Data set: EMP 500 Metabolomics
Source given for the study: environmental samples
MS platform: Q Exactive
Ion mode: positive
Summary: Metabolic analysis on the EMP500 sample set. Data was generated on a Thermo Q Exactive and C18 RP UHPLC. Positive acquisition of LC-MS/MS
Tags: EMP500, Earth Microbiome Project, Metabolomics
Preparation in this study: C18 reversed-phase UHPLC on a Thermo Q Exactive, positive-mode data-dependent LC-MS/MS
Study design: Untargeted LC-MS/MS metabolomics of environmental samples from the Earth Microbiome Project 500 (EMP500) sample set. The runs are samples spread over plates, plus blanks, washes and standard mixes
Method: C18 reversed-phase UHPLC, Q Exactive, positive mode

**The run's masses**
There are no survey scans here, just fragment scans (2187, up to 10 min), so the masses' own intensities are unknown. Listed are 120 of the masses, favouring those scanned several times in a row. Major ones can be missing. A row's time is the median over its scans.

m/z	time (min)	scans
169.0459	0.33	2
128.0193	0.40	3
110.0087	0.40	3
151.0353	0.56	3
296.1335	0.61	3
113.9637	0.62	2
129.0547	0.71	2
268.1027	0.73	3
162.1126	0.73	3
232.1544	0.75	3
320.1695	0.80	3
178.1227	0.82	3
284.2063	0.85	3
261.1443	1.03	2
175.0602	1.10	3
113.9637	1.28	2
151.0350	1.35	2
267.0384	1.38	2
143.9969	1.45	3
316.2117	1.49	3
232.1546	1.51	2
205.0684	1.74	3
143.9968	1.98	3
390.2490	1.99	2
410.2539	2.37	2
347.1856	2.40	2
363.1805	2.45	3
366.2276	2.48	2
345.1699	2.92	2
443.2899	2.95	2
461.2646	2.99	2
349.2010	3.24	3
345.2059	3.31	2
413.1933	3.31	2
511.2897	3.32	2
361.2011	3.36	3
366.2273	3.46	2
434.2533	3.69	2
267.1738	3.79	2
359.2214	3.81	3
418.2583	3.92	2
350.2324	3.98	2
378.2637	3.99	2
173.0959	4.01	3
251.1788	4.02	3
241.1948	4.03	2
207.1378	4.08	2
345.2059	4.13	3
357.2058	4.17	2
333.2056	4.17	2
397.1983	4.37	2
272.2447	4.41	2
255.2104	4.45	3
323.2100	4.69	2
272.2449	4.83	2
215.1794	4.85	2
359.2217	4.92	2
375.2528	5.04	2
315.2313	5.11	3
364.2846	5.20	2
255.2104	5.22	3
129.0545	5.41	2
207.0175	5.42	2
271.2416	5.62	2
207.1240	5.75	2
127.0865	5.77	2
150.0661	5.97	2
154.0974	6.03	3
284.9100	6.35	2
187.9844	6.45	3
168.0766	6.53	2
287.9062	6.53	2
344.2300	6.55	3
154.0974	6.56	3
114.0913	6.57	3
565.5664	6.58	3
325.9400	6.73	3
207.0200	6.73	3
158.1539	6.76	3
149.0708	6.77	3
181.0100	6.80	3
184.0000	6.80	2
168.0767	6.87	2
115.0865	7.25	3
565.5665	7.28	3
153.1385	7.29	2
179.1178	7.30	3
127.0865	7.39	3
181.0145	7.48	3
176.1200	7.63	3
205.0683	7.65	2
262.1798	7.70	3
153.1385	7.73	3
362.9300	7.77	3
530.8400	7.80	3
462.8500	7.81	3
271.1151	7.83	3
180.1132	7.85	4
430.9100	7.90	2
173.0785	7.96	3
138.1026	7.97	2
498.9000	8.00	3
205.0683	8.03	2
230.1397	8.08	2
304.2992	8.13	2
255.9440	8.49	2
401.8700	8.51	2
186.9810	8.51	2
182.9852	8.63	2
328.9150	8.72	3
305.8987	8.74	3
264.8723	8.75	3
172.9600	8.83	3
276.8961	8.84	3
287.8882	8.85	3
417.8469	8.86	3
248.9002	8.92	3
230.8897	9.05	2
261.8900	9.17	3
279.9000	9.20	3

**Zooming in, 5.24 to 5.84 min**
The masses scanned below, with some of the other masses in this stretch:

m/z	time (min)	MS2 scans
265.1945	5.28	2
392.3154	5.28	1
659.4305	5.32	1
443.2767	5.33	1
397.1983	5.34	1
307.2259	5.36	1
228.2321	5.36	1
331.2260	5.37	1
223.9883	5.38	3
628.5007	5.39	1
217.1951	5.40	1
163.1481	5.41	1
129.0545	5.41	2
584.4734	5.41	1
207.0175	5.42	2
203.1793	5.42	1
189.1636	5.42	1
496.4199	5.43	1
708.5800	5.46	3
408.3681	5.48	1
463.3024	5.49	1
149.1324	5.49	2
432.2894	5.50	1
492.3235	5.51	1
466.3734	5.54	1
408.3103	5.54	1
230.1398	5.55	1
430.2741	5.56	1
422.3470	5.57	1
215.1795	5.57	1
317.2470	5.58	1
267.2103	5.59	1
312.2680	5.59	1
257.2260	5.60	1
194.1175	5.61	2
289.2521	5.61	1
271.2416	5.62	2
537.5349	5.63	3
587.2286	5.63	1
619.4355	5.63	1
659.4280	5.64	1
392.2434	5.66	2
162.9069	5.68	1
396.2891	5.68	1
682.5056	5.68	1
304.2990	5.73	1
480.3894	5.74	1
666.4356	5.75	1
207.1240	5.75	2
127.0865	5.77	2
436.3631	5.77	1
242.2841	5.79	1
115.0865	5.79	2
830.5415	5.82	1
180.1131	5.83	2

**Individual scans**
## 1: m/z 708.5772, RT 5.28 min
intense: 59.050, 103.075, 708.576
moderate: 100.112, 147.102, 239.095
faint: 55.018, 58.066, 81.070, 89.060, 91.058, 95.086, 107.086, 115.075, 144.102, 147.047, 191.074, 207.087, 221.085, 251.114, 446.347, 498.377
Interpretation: Tentative formulas, best first: C42H78NO7+, score 0.84. The first would be C42H77NO7 as [M+H]+. Assuming C42H78NO7+: fragments: 498.377 C28H52NO6+, 446.347 C24H48NO6+, 251.114 C10H19O7+, 147.102 C7H15O3+, 144.102 C7H14NO2+, 103.075 C5H11O2+, 100.112 C6H14N+, 81.070 C6H9+, 59.050 C3H7O+, 58.066 C3H8N+, 55.018 C3H3O+.

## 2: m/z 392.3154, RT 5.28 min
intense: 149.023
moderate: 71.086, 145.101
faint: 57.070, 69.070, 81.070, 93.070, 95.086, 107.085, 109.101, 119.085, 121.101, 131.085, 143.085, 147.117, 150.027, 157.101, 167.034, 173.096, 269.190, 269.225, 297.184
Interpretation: Ion formula probably C24H42NO3+. (p = 0.73).
Assigned peaks:
- 57.070 = C4H9+
- 69.070 = C5H9+
- 71.086 = C5H11+
- 81.070 = C6H9+
- 93.070 = C7H9+
- 95.086 = C7H11+
- 107.085 = C8H11+
- 109.101 = C8H13+
- 119.085 = C9H11+
- 121.101 = C9H13+
- 131.085 = C10H11+
- 143.085 = C11H11+
- 145.101 = C11H13+
- 149.023 = C8H5O3+
- 157.101 = C12H13+
- 173.096 = C12H13O+

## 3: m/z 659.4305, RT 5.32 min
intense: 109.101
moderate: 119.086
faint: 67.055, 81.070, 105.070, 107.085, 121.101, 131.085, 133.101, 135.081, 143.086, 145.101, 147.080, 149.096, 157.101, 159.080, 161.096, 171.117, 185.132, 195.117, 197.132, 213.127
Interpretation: [M+H]+ of Fucoxanthin (C42H58O6); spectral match. CC(=O)OC1CC(C)(C)C(=C=CC(C)=CC=CC(C)=CC=CC=C(C)C=CC=C(C)C(=O)CC23OC2(C)CC(O)CC3(C)C)C(C)(O)C1.
Assigned peaks:
- 67.055 = C5H7+
- 81.070 = C6H9+
- 105.070 = C8H9+
- 107.085 = C8H11+
- 109.101 = C8H13+
- 119.086 = C9H11+
- 121.101 = C9H13+
- 131.085 = C10H11+
- 133.101 = C10H13+
- 135.081 = C9H11O+
- 143.086 = C11H11+
- 145.101 = C11H13+
- 147.080 = C10H11O+
- 149.096 = C10H13O+
- 157.101 = C12H13+
- 159.080 = C11H11O+
- 161.096 = C11H13O+
- 171.117 = C13H15+
- 185.132 = C14H17+
- 195.117 = C15H15+
- 197.132 = C15H17+
- 213.127 = C15H17O+

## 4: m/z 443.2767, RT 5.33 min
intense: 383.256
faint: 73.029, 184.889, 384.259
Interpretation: Ion formula probably C25H40NaO5+. (p = 0.74).
Structure candidates for C25H40O5 [M+Na]+, most likely first:
- UNII-HU5FN3P28K, CC(=O)OC1CCC2(C)C(CCC3C2CCC2(C)C3CCC2(O)C(C)OC(C)=O)C1: 0.12
- COC(=O)C(C)C1CCC2C3CCC4CC(OC(C)=O)CCC4(C)C3C(O)CC12C: 0.04
- not listed: 0.84
Assigned peaks:
- 73.029 = C3H5O2+
- 383.256 = C23H36NaO3+ (C2H4O2 lost)

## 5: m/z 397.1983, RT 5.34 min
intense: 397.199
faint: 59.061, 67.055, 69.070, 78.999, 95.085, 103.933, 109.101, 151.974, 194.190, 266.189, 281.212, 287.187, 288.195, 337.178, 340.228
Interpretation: Ion formula probably C22H30NaO5+. (p = 0.83).
Assigned peaks:
- 67.055 = C5H7+
- 69.070 = C5H9+
- 95.085 = C7H11+
- 109.101 = C8H13+
- 266.189 = C16H26O3+•
- 337.178 = C20H26NaO3+ (C2H4O2 lost)
- 397.199 = precursor

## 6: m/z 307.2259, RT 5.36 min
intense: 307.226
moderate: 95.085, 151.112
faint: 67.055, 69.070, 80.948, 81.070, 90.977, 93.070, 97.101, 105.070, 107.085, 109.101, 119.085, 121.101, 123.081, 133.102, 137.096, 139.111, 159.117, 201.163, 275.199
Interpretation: Ion formula C19H31O3+; adduct and structure open. (p = 1.00).
Assigned peaks:
- 67.055 = C5H7+
- 69.070 = C5H9+
- 81.070 = C6H9+
- 93.070 = C7H9+
- 95.085 = C7H11+
- 97.101 = C7H13+
- 105.070 = C8H9+
- 107.085 = C8H11+
- 109.101 = C8H13+ (C11H18O3 lost)
- 119.085 = C9H11+ (C10H20O3 lost)
- 121.101 = C9H13+ (C10H18O3 lost)
- 123.081 = C8H11O+ (C11H20O2 lost)
- 133.102 = C10H13+ (C9H18O3 lost)
- 137.096 = C9H13O+ (C10H18O2 lost)
- 139.111 = C9H15O+ (C10H16O2 lost)
- 151.112 = C10H15O+ (C9H16O2 lost)
- 159.117 = C12H15+ (C7H16O3 lost)
- 201.163 = C15H21+ (C4H10O3 lost)
- 275.199 = C18H27O2+ (CH4O lost)
- 307.226 = precursor

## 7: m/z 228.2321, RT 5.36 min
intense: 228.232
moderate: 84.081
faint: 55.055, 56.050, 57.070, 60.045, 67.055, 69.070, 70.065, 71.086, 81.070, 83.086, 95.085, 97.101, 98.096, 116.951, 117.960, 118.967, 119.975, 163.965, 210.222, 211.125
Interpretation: C14H30NO+; most likely C14H29NO as [M+H]+. No structure assigned. (p = 0.89).
Assigned peaks:
- 55.055 = C4H7+ (C10H23NO lost)
- 56.050 = C3H6N+ (C11H24O lost)
- 57.070 = C4H9+ (C10H21NO lost)
- 60.045 = C2H6NO+ (C12H24 lost)
- 67.055 = C5H7+
- 69.070 = C5H9+ (C9H21NO lost)
- 70.065 = C4H8N+ (C10H22O lost)
- 71.086 = C5H11+ (C9H19NO lost)
- 81.070 = C6H9+
- 83.086 = C6H11+ (C8H19NO lost)
- 84.081 = C5H10N+ (C9H20O lost)
- 95.085 = C7H11+
- 97.101 = C7H13+ (C7H17NO lost)
- 98.096 = C6H12N+ (C8H18O lost)
- 210.222 = C14H28N+ (H2O lost)
- 228.232 = precursor

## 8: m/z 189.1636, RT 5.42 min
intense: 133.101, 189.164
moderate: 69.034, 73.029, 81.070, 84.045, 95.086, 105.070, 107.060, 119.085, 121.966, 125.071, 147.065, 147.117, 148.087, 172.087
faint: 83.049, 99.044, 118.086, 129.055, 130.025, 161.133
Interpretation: Ion formula C14H21+; adduct and structure open.

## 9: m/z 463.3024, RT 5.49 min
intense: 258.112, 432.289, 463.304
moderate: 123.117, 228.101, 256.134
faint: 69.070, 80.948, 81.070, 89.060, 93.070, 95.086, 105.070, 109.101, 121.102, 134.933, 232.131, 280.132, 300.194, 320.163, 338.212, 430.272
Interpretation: Ion formula probably C25H44NaO6+. This ion alone may not settle the call.

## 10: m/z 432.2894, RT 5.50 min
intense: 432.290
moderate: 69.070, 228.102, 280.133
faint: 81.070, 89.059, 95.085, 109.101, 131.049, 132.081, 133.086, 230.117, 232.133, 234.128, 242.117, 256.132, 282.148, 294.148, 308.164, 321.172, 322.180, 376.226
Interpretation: Mass differences fit C4H8 to 376.226. By mass alone: 133.086 C6H13O3+, 132.081 C9H10N+, 109.101 C8H13+, 95.085 C7H11+, 89.059 C4H9O2+, 81.070 C6H9+, 69.070 C5H9+.

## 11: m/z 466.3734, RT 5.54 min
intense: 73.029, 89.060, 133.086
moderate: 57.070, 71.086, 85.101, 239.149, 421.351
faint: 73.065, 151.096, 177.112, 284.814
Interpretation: C24H52NO7+; most likely C24H48O7 as [M+NH4]+. No structure assigned. (p = 0.90).
Structure candidates for C24H48O7 [M+NH4]+, most likely first:
- CCCCCCCCCCCCCC(=O)OCCOCCOCCOCCOCCO: 0.07
- CCCCCCCCCCCCCOCCOCCOCCOCCOCCOC=O (in silico): 0.07
- CCCCCCCCCCCCOCCOCCOCCOCCOCCOC(C)=O: 0.04
- not listed: 0.82
Assigned peaks:
- 57.070 = C4H9+
- 71.086 = C5H11+
- 73.029 = C3H5O2+
- 85.101 = C6H13+
- 239.149 = C10H23O6+
- 421.351 = C23H49O6+ (CH3NO lost)

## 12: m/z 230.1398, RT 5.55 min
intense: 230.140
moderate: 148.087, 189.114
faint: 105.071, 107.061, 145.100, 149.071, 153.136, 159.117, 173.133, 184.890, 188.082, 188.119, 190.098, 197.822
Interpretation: Ion formula C12H16N5+; adduct and structure open. (p = 0.94).
Assigned peaks:
- 105.071 = C8H9+ (C4H7N5 lost)
- 107.061 = C6H7N2+ (C6H9N3 lost)
- 148.087 = C8H10N3+ (C4H6N2 lost)
- 188.119 = C11H14N3+ (CH2N2 lost)
- 189.114 = C10H13N4+ (C2H3N lost)
- 230.140 = precursor

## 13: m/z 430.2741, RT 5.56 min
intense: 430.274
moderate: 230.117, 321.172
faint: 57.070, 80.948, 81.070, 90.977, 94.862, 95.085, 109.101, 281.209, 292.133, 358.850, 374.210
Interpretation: Tentative formulas, best first: C29H36NO2+, score 0.81. Assuming C29H36NO2+: assigned product ions: 374.210 C25H28NO2+, 292.133 C19H18NO2+, 230.117 C14H16NO2+, 109.101 C8H13+, 95.085 C7H11+, 81.070 C6H9+, 57.070 C4H9+.

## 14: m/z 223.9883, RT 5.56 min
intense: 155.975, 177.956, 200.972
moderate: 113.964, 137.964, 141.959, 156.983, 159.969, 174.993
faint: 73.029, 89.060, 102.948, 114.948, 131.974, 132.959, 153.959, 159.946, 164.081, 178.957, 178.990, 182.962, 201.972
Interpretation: Reads as inorganic or metal-containing ion. (p = 0.80)

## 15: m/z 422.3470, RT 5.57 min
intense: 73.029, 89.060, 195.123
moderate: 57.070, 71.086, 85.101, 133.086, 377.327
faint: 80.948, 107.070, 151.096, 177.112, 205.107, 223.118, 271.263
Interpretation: C22H48NO6+; most likely C22H44O6 as [M+NH4]+. No structure assigned. (p = 0.94).
Structure candidates for C22H44O6 [M+NH4]+, most likely first:
- CCCCCCCCCCCCCOCCOCCOCCOCCOC=O (in silico): 0.20
- not listed: 0.80
Assigned peaks:
- 57.070 = C4H9+
- 71.086 = C5H11+
- 73.029 = C3H5O2+
- 85.101 = C6H13+
- 107.070 = C4H11O3+
- 151.096 = C6H15O4+
- 195.123 = C8H19O5+
- 223.118 = C9H19O6+ (C13H29N lost)
- 377.327 = C21H45O5+ (CH3NO lost)

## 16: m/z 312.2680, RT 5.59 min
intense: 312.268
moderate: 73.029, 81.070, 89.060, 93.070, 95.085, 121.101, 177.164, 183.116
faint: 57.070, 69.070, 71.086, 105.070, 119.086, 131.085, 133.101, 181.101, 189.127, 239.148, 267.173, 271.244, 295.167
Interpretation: Ion formula probably C22H34N+. (p = 0.57).
Assigned peaks:
- 57.070 = C4H9+
- 69.070 = C5H9+
- 71.086 = C5H11+
- 81.070 = C6H9+
- 93.070 = C7H9+
- 95.085 = C7H11+
- 105.070 = C8H9+
- 119.086 = C9H11+ (C13H23N lost)
- 121.101 = C9H13+ (C13H21N lost)
- 131.085 = C10H11+ (C12H23N lost)
- 133.101 = C10H13+ (C12H21N lost)
- 177.164 = C13H21+ (C9H13N lost)
- 183.116 = C14H15+ (C8H19N lost)
- 312.268 = precursor

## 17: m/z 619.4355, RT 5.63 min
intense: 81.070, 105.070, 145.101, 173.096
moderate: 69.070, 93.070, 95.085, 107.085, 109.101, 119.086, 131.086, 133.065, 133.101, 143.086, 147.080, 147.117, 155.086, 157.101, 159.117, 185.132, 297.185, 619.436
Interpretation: Tentative formulas, best first: C40H59O5+, score 0.65. The first would be C40H58O5 as [M+H]+. Assuming C40H59O5+: peaks explained: 297.185 C20H25O2+, 185.132 C14H17+, 173.096 C12H13O+, 159.117 C12H15+, 157.101 C12H13+, 155.086 C12H11+, 147.117 C11H15+, 147.080 C10H11O+, 145.101 C11H13+, 143.086 C11H11+, 133.101 C10H13+, 133.065 C9H9O+, 131.086 C10H11+, 119.086 C9H11+, 109.101 C8H13+, 107.085 C8H11+, 105.070 C8H9+, 95.085 C7H11+, 93.070 C7H9+, 81.070 C6H9+, 69.070 C5H9+.

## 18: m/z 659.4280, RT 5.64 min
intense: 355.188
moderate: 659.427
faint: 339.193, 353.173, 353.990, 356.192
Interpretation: Ion formula probably C40H60NaO6+. (p = 0.63).
Assigned peaks:
- 339.193 = C20H28NaO3+
- 355.188 = C20H28NaO4+
- 659.427 = precursor

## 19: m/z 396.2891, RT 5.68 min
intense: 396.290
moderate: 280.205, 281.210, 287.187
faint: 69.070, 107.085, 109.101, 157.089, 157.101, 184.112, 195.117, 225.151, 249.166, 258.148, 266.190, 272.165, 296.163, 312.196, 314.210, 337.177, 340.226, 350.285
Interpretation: Ion formula probably C26H38NO2+. (p = 0.89).
Assigned peaks:
- 69.070 = C5H9+
- 107.085 = C8H11+
- 109.101 = C8H13+
- 157.101 = C12H13+
- 195.117 = C15H15+
- 258.148 = C16H20NO2+ (C10H18 lost)
- 266.190 = C19H24N+ (C7H14O2 lost)
- 272.165 = C17H22NO2+ (C9H16 lost)
- 280.205 = C20H26N+ (C6H12O2 lost)
- 287.187 = C18H25NO2+•
- 312.196 = C20H26NO2+ (C6H12 lost)
- 314.210 = C20H28NO2+ (C6H10 lost)
- 340.226 = C22H30NO2+ (C4H8 lost)
- 350.285 = C25H36N+ (CH2O2 lost)
- 396.290 = precursor

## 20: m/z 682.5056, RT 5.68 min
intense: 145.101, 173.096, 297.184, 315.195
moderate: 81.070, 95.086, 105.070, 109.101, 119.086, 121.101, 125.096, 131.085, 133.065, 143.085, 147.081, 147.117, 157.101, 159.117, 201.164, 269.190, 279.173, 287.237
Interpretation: By mass alone: 159.117 C12H15+, 157.101 C12H13+, 147.117 C11H15+, 145.101 C11H13+, 143.085 C11H11+, 131.085 C10H11+, 121.101 C9H13+, 119.086 C9H11+, 109.101 C8H13+, 105.070 C8H9+, 95.086 C7H11+, 81.070 C6H9+. Tentative formulas, best first: C42H68NO6+, score 0.31.

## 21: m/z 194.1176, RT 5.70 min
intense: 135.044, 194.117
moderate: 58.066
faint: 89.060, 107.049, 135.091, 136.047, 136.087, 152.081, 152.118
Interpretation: Ion formula C11H16NO2+; adduct and structure open. (p = 1.00).
Structure candidates for C11H16NO2 [M]+, most likely first:
- (4-carboxyphenyl)methyl-trimethylazanium, C[N+](C)(C)Cc1ccc(C(=O)O)cc1: 0.41
- not listed: 0.59
Assigned peaks:
- 58.066 = C3H8N+ (C8H8O2 lost)
- 107.049 = C7H7O+ (C4H9NO lost)
- 135.044 = C8H7O2+ (C3H9N lost)
- 194.117 = precursor

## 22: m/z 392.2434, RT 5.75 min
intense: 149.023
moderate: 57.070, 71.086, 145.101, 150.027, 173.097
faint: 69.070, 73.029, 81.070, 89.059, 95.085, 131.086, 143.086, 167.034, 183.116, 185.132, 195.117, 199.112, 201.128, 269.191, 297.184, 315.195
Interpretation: C22H34NO5+; most likely C22H30O5 as [M+NH4]+. No structure assigned. (p = 0.83).
Assigned peaks:
- 57.070 = C4H9+
- 71.086 = C5H11+
- 73.029 = C3H5O2+
- 81.070 = C6H9+
- 143.086 = C11H11+
- 145.101 = C11H13+
- 149.023 = C8H5O3+
- 167.034 = C8H7O4+
- 173.097 = C12H13O+
- 199.112 = C14H15O+ (C8H19NO4 lost)
- 269.191 = C19H25O+ (C3H9NO4 lost)
- 297.184 = C20H25O2+
- 315.195 = C20H27O3+ (C2H7NO2 lost)

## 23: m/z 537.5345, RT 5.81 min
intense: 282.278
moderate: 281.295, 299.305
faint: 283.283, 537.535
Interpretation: Tentatively N-[2-(hexadecanoylamino)ethyl]hexadecanamide, CCCCCCCCCCCCCCCC(=O)NCCNC(=O)CCCCCCCCCCCCCCC or a related isomer (C34H68N2O2, [M+H]+). (p = 0.68). Likely class: Fatty Acyls.
Assigned peaks:
- 281.295 = C18H37N2+
- 282.278 = C18H36NO+
- 299.305 = C18H39N2O+
- 537.535 = precursor

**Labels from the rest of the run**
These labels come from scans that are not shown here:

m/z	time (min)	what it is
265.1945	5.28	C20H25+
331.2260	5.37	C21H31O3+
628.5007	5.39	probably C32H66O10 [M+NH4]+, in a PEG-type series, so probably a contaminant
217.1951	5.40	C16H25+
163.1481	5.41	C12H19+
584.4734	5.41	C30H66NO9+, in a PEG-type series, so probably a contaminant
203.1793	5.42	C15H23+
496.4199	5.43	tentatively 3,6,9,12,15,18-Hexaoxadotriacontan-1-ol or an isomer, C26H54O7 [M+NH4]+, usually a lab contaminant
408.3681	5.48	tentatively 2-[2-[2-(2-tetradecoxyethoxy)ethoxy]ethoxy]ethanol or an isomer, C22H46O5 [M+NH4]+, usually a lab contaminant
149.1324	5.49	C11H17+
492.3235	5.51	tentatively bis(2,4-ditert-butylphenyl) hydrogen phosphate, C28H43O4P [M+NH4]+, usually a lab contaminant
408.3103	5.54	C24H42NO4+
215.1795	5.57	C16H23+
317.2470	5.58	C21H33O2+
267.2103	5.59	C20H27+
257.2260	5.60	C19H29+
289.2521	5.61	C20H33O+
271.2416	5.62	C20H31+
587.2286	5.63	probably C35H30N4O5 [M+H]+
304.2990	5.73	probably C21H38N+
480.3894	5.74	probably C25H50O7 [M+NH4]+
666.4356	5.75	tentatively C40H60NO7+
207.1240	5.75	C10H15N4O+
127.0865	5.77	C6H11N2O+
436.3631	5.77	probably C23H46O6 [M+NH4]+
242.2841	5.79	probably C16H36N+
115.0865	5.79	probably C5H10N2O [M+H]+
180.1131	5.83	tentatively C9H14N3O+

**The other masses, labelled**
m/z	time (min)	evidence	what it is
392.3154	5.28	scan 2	tentatively C24H42NO3+
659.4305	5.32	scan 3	putatively Fucoxanthin, C42H58O6 [M+H]+
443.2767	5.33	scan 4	tentatively C25H40NaO5+
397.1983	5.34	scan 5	tentatively C22H30NaO5+
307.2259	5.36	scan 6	C19H31O3+
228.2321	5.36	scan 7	probably C14H29NO [M+H]+
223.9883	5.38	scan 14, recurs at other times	probably an inorganic or metal-containing ion (perhaps background, or a peak's tail)
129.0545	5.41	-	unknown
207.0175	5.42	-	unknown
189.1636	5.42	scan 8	probably C14H21+
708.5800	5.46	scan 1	unknown
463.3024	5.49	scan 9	tentatively C25H44NaO6+
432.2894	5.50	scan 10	unknown
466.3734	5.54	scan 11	probably C24H48O7 [M+NH4]+
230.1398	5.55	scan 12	C12H16N5+
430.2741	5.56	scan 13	unknown
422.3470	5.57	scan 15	probably C22H44O6 [M+NH4]+
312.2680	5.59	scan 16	tentatively C22H34N+
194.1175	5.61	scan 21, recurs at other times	C11H16NO2+ (perhaps background, or a peak's tail)
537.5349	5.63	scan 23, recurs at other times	tentatively N-[2-(hexadecanoylamino)ethyl]hexadecanamide or an isomer, C34H68N2O2 [M+H]+, usually a lab contaminant (perhaps background, or a peak's tail)
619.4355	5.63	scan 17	unknown
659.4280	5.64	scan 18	tentatively C40H60NaO6+
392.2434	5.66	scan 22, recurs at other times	probably C22H30O5 [M+NH4]+ (perhaps background, or a peak's tail)
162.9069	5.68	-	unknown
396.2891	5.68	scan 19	tentatively C26H38NO2+
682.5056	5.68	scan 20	unknown
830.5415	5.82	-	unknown